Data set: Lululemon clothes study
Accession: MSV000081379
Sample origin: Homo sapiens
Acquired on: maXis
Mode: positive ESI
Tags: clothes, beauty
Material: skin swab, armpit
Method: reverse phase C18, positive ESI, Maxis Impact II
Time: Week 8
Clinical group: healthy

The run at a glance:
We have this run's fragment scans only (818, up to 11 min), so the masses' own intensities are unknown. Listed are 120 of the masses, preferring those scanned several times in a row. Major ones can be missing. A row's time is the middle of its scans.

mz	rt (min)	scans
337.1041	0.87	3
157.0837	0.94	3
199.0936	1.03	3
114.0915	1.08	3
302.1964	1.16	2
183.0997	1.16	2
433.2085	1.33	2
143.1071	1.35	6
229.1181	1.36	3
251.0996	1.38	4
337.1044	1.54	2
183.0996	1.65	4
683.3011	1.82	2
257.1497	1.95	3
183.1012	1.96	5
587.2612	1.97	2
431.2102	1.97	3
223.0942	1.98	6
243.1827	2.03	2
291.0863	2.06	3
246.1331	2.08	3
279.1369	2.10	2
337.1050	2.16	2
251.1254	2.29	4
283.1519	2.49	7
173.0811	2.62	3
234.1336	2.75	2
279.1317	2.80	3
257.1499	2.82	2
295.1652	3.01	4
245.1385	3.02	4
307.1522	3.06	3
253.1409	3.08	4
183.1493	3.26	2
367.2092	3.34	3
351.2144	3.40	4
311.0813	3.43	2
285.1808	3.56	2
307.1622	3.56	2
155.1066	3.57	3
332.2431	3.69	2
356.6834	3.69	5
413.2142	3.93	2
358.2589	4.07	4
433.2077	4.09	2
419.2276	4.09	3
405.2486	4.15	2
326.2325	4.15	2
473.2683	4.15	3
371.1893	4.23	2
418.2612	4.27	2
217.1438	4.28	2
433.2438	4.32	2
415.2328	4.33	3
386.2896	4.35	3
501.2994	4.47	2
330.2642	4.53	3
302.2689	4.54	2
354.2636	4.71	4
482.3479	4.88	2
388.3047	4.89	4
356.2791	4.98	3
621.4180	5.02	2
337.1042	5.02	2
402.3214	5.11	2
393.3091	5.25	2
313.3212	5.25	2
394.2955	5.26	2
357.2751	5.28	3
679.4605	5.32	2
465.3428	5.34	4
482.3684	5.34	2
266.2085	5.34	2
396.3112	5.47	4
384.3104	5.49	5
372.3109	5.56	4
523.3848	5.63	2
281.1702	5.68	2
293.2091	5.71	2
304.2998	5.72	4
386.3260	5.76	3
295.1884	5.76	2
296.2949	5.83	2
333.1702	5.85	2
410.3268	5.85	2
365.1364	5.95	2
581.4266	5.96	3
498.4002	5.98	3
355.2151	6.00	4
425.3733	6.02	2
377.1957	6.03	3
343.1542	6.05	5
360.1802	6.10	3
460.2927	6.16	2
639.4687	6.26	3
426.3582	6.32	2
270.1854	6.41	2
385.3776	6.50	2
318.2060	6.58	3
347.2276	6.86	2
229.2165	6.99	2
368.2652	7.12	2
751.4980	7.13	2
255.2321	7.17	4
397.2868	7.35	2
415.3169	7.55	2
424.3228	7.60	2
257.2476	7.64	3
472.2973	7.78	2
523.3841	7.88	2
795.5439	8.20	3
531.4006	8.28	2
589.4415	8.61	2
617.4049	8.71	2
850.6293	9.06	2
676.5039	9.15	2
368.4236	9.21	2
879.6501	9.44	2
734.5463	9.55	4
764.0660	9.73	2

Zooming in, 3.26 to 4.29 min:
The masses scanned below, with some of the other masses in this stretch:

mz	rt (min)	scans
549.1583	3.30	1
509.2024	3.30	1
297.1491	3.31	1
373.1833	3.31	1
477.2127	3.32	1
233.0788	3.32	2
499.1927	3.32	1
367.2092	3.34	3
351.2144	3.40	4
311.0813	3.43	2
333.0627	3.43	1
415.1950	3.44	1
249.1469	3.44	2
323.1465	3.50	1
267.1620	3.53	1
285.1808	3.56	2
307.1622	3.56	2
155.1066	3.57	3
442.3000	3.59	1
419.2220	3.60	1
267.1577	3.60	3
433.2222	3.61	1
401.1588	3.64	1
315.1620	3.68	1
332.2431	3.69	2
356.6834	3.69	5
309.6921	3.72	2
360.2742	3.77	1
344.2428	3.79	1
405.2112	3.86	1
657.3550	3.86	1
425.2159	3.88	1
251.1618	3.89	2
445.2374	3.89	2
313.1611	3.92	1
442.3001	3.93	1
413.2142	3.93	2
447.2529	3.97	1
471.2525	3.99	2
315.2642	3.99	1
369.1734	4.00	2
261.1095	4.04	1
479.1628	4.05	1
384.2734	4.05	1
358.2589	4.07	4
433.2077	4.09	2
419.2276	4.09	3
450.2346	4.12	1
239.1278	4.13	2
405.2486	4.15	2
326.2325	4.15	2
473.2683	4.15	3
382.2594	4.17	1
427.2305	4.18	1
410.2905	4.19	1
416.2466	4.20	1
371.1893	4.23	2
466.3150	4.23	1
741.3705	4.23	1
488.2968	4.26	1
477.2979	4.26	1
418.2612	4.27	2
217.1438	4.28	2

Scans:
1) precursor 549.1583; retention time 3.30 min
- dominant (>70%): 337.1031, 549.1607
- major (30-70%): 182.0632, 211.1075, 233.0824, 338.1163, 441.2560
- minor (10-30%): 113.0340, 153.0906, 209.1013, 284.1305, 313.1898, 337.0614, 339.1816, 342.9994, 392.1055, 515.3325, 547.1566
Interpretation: Likely formula C24H30O13 ([M+Na]+, ion C24H30NaO13+). This ion alone may not settle the call. Confidence 0.87.
Peak assignments: 337.1031 = C18H18NaO5+; 233.0824 = C13H13O4+; 211.1075 = C13H16NaO+; 209.1013 = C8H17O6+; 153.0906 = C9H13O2+

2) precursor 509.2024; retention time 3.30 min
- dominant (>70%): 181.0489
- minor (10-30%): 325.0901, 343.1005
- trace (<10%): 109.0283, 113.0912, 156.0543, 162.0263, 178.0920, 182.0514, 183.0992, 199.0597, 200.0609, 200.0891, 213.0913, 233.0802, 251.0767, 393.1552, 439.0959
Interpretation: Tentative composition C25H33O11+. Confidence 0.71.
Peak assignments: 393.1552 = C20H25O8+; 343.1005 = C15H19O9+; 325.0901 = C15H17O8+; 251.0767 = C9H15O8+; 233.0802 = C13H13O4+; 213.0913 = C14H13O2+; 199.0597 = C9H11O5+; 181.0489 = C9H9O4+; 109.0283 = C6H5O2+

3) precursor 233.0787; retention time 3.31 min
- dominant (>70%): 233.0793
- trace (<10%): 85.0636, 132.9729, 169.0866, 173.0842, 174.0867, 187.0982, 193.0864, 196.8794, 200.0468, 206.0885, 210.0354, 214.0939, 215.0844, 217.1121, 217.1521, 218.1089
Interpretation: Tentative composition C11H14NaO4+. This ion alone may not settle the call.

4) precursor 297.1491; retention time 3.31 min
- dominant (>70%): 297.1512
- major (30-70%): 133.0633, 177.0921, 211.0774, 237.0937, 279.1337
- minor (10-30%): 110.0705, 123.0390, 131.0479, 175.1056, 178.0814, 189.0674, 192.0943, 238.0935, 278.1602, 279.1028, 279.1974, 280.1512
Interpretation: Tentative composition C19H21O3+. Some main peaks are unassigned, so the spectrum may be mixed.

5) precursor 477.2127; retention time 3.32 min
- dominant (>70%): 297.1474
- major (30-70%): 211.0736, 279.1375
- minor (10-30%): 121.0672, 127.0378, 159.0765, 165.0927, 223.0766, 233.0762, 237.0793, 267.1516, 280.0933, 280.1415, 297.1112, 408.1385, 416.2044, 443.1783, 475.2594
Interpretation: Tentative composition C25H33O9+. Some main peaks are unassigned, so the spectrum may be mixed.

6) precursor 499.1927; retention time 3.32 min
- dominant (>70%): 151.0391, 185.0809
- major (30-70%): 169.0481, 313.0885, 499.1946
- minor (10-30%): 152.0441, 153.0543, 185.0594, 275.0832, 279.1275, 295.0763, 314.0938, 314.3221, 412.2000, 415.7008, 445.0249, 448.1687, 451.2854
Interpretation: Tentative composition C25H32NaO9+. This ion alone may not settle the call. Confidence 0.77.
Peak assignments: 499.1946 = precursor; 295.0763 = C12H16NaO7+; 185.0809 = C9H13O4+; 153.0543 = C8H9O3+; 151.0391 = C8H7O3+

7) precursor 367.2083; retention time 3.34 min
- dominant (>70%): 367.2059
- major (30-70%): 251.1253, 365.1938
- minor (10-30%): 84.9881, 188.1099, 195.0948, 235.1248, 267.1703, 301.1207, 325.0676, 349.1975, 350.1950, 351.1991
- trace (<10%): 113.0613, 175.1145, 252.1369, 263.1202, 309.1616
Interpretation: Tentative composition C18H32NaO6+. This ion alone may not settle the call.

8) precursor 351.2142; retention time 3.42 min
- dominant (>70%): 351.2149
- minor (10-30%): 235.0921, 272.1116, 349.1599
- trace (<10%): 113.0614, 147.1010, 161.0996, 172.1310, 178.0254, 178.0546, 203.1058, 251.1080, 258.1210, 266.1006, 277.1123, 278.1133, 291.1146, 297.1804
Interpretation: Tentative composition C20H31O5+. This scan alone may not settle the call.

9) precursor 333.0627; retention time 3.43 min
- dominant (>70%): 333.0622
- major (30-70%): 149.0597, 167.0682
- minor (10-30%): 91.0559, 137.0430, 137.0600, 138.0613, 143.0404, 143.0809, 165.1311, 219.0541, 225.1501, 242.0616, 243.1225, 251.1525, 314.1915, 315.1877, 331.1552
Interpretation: Composition C12H14N4NaO4S+; not identified further. This ion alone may not settle the call.

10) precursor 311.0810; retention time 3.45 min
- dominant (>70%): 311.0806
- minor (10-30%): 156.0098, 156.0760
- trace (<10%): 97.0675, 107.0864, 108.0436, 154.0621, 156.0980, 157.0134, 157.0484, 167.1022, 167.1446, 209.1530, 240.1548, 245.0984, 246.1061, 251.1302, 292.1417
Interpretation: Likely Sulfadimethoxine, COc1cc(NS(=O)(=O)c2ccc(N)cc2)nc(OC)n1 or a close isomer (C12H14N4O4S, [M+H]+). Confidence 0.89.
Peak assignments: 311.0806 = precursor; 156.0760 = C6H10N3O2+; 154.0621 = C6H8N3O2+; 108.0436 = C6H6NO+; 107.0864 = C8H11+
Ranked candidates for C12H14N4O4S [M+H]+: Sulfadimethoxine, COc1cc(NS(=O)(=O)c2ccc(N)cc2)nc(OC)n1: 0.35; Sulfadoxine, COc1ncnc(NS(=O)(=O)c2ccc(N)cc2)c1OC: 0.33; sulphamoprine, COc1cc(OC)nc(NS(=O)(=O)c2ccc(N)cc2)n1: 0.08; COc1cc(NS(=O)(=O)c2ccc(N)cc2)nc(CO)n1 (in silico): 0.03; something else: 0.21

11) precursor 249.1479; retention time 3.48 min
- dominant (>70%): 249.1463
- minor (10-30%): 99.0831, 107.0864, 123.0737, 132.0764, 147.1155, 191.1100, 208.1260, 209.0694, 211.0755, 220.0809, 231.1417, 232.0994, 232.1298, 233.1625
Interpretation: Tentative composition C13H22NaO3+. This ion alone may not settle the call.

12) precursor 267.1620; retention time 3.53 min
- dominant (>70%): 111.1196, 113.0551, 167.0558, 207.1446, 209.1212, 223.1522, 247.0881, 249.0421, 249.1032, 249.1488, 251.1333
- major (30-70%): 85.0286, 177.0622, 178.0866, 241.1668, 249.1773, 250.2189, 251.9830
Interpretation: Tentative composition C15H23O4+. This scan alone may not settle the call. Some main peaks are unassigned, so the spectrum may be mixed.

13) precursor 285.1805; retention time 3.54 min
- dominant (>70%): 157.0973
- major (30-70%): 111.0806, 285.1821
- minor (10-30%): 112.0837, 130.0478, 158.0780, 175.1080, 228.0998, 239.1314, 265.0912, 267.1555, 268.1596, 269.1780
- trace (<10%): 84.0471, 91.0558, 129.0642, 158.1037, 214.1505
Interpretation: Likely formula C14H24N2O4 ([M+H]+, ion C14H25N2O4+). This scan alone may not settle the call. Confidence 0.75.
Peak assignments: 285.1821 = precursor; 175.1080 = C7H15N2O3+; 157.0973 = C7H13N2O2+; 129.0642 = C5H9N2O2+; 111.0806 = C7H11O+; 91.0558 = C7H7+

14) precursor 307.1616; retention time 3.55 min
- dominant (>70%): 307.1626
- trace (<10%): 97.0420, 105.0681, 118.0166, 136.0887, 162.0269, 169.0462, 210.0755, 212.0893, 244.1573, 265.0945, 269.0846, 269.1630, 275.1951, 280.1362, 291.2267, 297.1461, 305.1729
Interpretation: Appears at about the same time as scan 13, and the two masses fit one molecule, C14H24N2O4, as [M+H]+ there and [M+Na]+ here. The ion is then C14H24N2NaO4+.
Peak assignments: 307.1626 = precursor; 244.1573 = C12H22NO4+ loss of C2H2NNa; 212.0893 = C8H15NNaO4+ loss of C6H9N; 169.0462 = C6H10NaO4+

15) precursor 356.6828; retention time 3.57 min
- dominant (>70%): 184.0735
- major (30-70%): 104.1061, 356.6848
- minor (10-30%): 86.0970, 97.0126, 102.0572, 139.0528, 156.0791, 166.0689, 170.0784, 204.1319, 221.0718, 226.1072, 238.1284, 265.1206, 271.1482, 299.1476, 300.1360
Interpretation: Small ions: 104.1061 C5H14NO+, 86.0970 C5H12N+. Commonly read as 104.1061 (choline), though other structures fit. No formula scored well. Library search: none.

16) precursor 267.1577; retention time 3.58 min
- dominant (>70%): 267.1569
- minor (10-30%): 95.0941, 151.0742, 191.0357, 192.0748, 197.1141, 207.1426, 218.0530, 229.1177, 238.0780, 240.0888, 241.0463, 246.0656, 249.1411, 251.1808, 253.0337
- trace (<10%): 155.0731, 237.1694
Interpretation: Tentative composition C15H23O4+. This scan alone may not settle the call. Some main peaks are unassigned, so the spectrum may be mixed.

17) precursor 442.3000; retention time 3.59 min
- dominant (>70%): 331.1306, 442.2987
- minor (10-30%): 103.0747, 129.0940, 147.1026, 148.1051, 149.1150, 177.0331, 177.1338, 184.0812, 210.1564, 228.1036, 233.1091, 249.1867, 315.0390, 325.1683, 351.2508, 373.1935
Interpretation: Tentative composition C20H44NO9+. This spectrum alone may not be enough to confirm it. Some main peaks are unassigned, so the spectrum may be mixed.

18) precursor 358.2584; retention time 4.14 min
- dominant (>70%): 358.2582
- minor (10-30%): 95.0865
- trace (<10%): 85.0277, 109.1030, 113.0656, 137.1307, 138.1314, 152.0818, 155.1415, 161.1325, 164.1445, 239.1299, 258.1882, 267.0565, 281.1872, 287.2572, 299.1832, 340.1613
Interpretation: Tentative composition C19H36NO5+. This scan alone may not settle the call. Confidence 0.72.
Peak assignments: 358.2582 = precursor; 299.1832 = C16H27O5+ loss of C3H9N; 287.2572 = C17H35O3+ loss of C2HNO2; 258.1882 = C17H24NO+; 164.1445 = C11H18N+; 161.1325 = C12H17+; 155.1415 = C10H19O+; 137.1307 = C10H17+; 109.1030 = C8H13+; 95.0865 = C7H11+; 85.0277 = C4H5O2+

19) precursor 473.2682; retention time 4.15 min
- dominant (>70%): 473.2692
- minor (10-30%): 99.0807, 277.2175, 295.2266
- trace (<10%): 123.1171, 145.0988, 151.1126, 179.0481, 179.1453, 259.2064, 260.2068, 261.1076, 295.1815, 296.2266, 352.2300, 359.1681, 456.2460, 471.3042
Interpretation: Precursor loses NH3 to 456.2460. No formula scored well. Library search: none.

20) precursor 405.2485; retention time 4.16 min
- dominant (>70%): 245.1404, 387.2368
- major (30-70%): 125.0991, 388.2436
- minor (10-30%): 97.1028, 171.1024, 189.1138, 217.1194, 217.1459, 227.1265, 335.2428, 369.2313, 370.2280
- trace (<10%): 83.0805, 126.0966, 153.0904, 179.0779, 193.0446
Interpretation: Tentative composition C20H37O8+.
Peak assignments: 387.2368 = C20H35O7+ loss of H2O; 369.2313 = C20H33O6+ loss of 2 H2O; 335.2428 = C17H35O6+ loss of C3H2O2; 245.1404 = C12H21O5+; 227.1265 = C12H19O4+; 217.1459 = C11H21O4+; 189.1138 = C9H17O4+; 171.1024 = C9H15O3+; 153.0904 = C9H13O2+; 97.1028 = C7H13+

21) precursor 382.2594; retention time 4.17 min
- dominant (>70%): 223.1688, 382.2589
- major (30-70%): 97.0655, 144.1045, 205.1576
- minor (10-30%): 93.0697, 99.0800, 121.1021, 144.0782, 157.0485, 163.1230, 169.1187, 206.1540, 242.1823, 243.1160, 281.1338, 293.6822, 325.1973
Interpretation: Small ions: 121.1021 C9H13+. No formula scored well. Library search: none.

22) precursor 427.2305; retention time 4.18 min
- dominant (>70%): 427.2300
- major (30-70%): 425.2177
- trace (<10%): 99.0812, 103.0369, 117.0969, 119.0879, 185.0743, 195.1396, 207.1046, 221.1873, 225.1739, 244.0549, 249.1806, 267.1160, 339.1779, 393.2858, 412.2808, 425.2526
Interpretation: Composition C20H36NaO8+; not identified further. This ion alone may not settle the call.

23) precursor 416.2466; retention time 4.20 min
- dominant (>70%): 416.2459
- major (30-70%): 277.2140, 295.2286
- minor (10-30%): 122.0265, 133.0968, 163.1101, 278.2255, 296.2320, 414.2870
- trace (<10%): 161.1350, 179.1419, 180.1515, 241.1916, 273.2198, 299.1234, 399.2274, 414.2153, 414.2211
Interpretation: Likely formula C21H37NO5S ([M+H]+, ion C21H38NO5S+). This scan alone may not settle the call. Confidence 0.89.
Peak assignments: 416.2459 = precursor; 295.2286 = C18H31O3+; 277.2140 = C18H29O2+; 273.2198 = C19H29O+; 179.1419 = C12H19O+; 163.1101 = C11H15O+; 161.1350 = C9H21S+; 122.0265 = C3H8NO2S+

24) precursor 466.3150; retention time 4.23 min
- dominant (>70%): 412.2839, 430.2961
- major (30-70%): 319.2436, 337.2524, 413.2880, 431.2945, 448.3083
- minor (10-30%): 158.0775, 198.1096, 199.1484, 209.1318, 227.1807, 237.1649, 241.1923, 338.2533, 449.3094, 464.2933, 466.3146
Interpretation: Tentative: glycocholic acid (C26H43NO6, [M+H]+), CC(CCC(=O)NCC(=O)O)C1CCC2C3C(O)CC4CC(O)CCC4(C)C3CC(O)C12C, or a close isomer.
Peak assignments: 466.3146 = precursor; 448.3083 = C26H42NO5+ loss of H2O; 430.2961 = C26H40NO4+ loss of 2 H2O; 412.2839 = C26H38NO3+ loss of 3 H2O; 338.2533 = C16H36NO6+; 337.2524 = C24H33O+; 319.2436 = C24H31+; 241.1923 = C18H25+; 227.1807 = C17H23+; 209.1318 = C16H17+; 199.1484 = C15H19+

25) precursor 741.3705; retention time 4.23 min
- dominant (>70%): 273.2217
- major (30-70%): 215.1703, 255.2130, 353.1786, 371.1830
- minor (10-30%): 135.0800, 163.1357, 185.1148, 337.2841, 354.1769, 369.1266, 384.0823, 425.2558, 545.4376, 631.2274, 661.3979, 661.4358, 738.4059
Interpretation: Tentative composition C38H61O10S2+. This ion alone may not settle the call. Confidence 0.69.
Peak assignments: 661.4358 = C38H61O9+ loss of OS2; 545.4376 = C35H61O2S+; 135.0800 = C9H11O+

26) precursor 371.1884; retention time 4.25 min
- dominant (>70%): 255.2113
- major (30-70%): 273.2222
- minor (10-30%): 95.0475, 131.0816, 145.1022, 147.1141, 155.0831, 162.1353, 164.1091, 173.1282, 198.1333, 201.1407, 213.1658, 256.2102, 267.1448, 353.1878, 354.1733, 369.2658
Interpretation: Composition C19H31O5S+; not identified further. This scan alone may not settle the call. Some main peaks are unassigned, so the spectrum may be mixed.

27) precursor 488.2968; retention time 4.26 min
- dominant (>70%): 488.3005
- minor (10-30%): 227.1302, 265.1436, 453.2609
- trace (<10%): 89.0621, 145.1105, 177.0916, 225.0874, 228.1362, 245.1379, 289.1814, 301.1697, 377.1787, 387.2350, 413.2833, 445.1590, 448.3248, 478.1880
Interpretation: Comes out with scan 24, and the two masses fit one molecule, C26H43NO6, as [M+H]+ there and [M+Na]+ here. Likely glycocholic acid, CC(CCC(=O)NCC(=O)O)C1CCC2C3C(O)CC4CC(O)CCC4(C)C3CC(O)C12C or a close isomer (C26H43NO6, [M+Na]+). Confidence 0.84. Likely class: Steroids and steroid derivatives. This ion alone may not settle the call.
Peak assignments: 488.3005 = precursor; 289.1814 = C18H25O3+; 225.0874 = C13H14NaO2+; 177.0916 = C11H13O2+

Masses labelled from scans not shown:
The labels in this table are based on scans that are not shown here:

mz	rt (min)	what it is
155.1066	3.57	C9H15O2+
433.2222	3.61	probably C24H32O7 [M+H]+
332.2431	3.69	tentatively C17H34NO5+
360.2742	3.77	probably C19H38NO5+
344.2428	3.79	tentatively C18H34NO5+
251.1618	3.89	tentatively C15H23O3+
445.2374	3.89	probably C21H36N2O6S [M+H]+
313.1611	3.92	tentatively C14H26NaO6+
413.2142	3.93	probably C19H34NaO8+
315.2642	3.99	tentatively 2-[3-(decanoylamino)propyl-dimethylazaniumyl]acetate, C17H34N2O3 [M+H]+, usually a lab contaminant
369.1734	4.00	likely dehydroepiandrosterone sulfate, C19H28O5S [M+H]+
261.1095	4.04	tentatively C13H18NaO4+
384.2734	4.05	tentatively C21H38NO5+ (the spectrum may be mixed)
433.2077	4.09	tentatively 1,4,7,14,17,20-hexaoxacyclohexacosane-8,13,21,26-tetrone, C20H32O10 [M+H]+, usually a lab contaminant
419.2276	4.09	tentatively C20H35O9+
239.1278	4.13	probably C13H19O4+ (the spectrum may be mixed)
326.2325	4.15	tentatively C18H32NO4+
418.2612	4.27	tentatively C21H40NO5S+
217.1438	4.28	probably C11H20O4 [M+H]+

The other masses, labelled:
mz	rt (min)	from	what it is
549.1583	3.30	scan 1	probably C24H30O13 [M+Na]+
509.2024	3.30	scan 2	tentatively C25H33O11+
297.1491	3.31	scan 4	tentatively C19H21O3+ (the spectrum may be mixed)
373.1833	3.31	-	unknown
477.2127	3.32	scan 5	tentatively C25H33O9+ (the spectrum may be mixed)
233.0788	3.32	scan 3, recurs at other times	tentatively C11H14NaO4+ (perhaps background, or a peak's tail)
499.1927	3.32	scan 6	tentatively C25H32NaO9+
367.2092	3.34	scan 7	tentatively C18H32NaO6+
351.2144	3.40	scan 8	tentatively C20H31O5+
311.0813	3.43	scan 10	likely Sulfadimethoxine or an isomer, C12H14N4O4S [M+H]+, often an added standard
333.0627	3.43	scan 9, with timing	probably [M+Na]+ of the molecule that gives 311.0813 (likely Sulfadimethoxine or an isomer), often an added standard
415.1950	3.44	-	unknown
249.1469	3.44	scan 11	tentatively C13H22NaO3+
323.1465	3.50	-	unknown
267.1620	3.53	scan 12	tentatively C15H23O4+ (the spectrum may be mixed)
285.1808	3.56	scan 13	probably C14H24N2O4 [M+H]+
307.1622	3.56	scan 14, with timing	probably [M+Na]+ of the molecule that gives 285.1808 (C14H24N2O4)
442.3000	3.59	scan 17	tentatively C20H44NO9+ (the spectrum may be mixed)
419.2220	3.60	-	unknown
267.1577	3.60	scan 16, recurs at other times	tentatively C15H23O4+ (the spectrum may be mixed) (perhaps background, or a peak's tail)
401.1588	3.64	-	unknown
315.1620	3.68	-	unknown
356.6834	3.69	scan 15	unknown
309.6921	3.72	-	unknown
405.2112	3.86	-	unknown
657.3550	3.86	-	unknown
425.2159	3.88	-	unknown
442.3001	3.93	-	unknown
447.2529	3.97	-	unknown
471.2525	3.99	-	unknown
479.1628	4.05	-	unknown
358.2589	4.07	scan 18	tentatively C19H36NO5+
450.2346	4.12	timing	probably [M+NH4]+ of the molecule that gives 433.2077 (C20H32O10), usually a lab contaminant
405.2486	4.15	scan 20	tentatively C20H37O8+
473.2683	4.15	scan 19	unknown
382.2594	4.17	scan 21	unknown
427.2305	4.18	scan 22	probably C20H36NaO8+
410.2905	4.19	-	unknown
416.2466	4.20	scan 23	probably C21H37NO5S [M+H]+
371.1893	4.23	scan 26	probably C19H31O5S+ (the spectrum may be mixed)
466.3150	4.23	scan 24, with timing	probably [M+H]+ of the molecule that gives 488.2968 (likely glycocholic acid or an isomer)
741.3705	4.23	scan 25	tentatively C38H61O10S2+
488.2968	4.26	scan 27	likely glycocholic acid or an isomer, C26H43NO6 [M+Na]+
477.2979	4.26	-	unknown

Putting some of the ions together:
- At 3.43 min, 2 masses probably come from one molecule, likely Sulfadimethoxine or an isomer (C12H14N4O4S), often an added standard: 311.0813 [M+H]+ and 333.0627 [M+Na]+.
- At 3.56 min, 2 masses probably come from one molecule, C14H24N2O4: 285.1808 [M+H]+ and 307.1622 [M+Na]+.
- At 4.09 min, 2 masses probably come from one molecule, tentatively 1,4,7,14,17,20-hexaoxacyclohexacosane-8,13,21,26-tetrone (C20H32O10), usually a lab contaminant: 433.2077 [M+H]+ and 450.2346 [M+NH4]+.
- At 4.26 min, 2 masses probably come from one molecule, likely glycocholic acid or an isomer (C26H43NO6): 488.2968 [M+Na]+ and 466.3150 [M+H]+.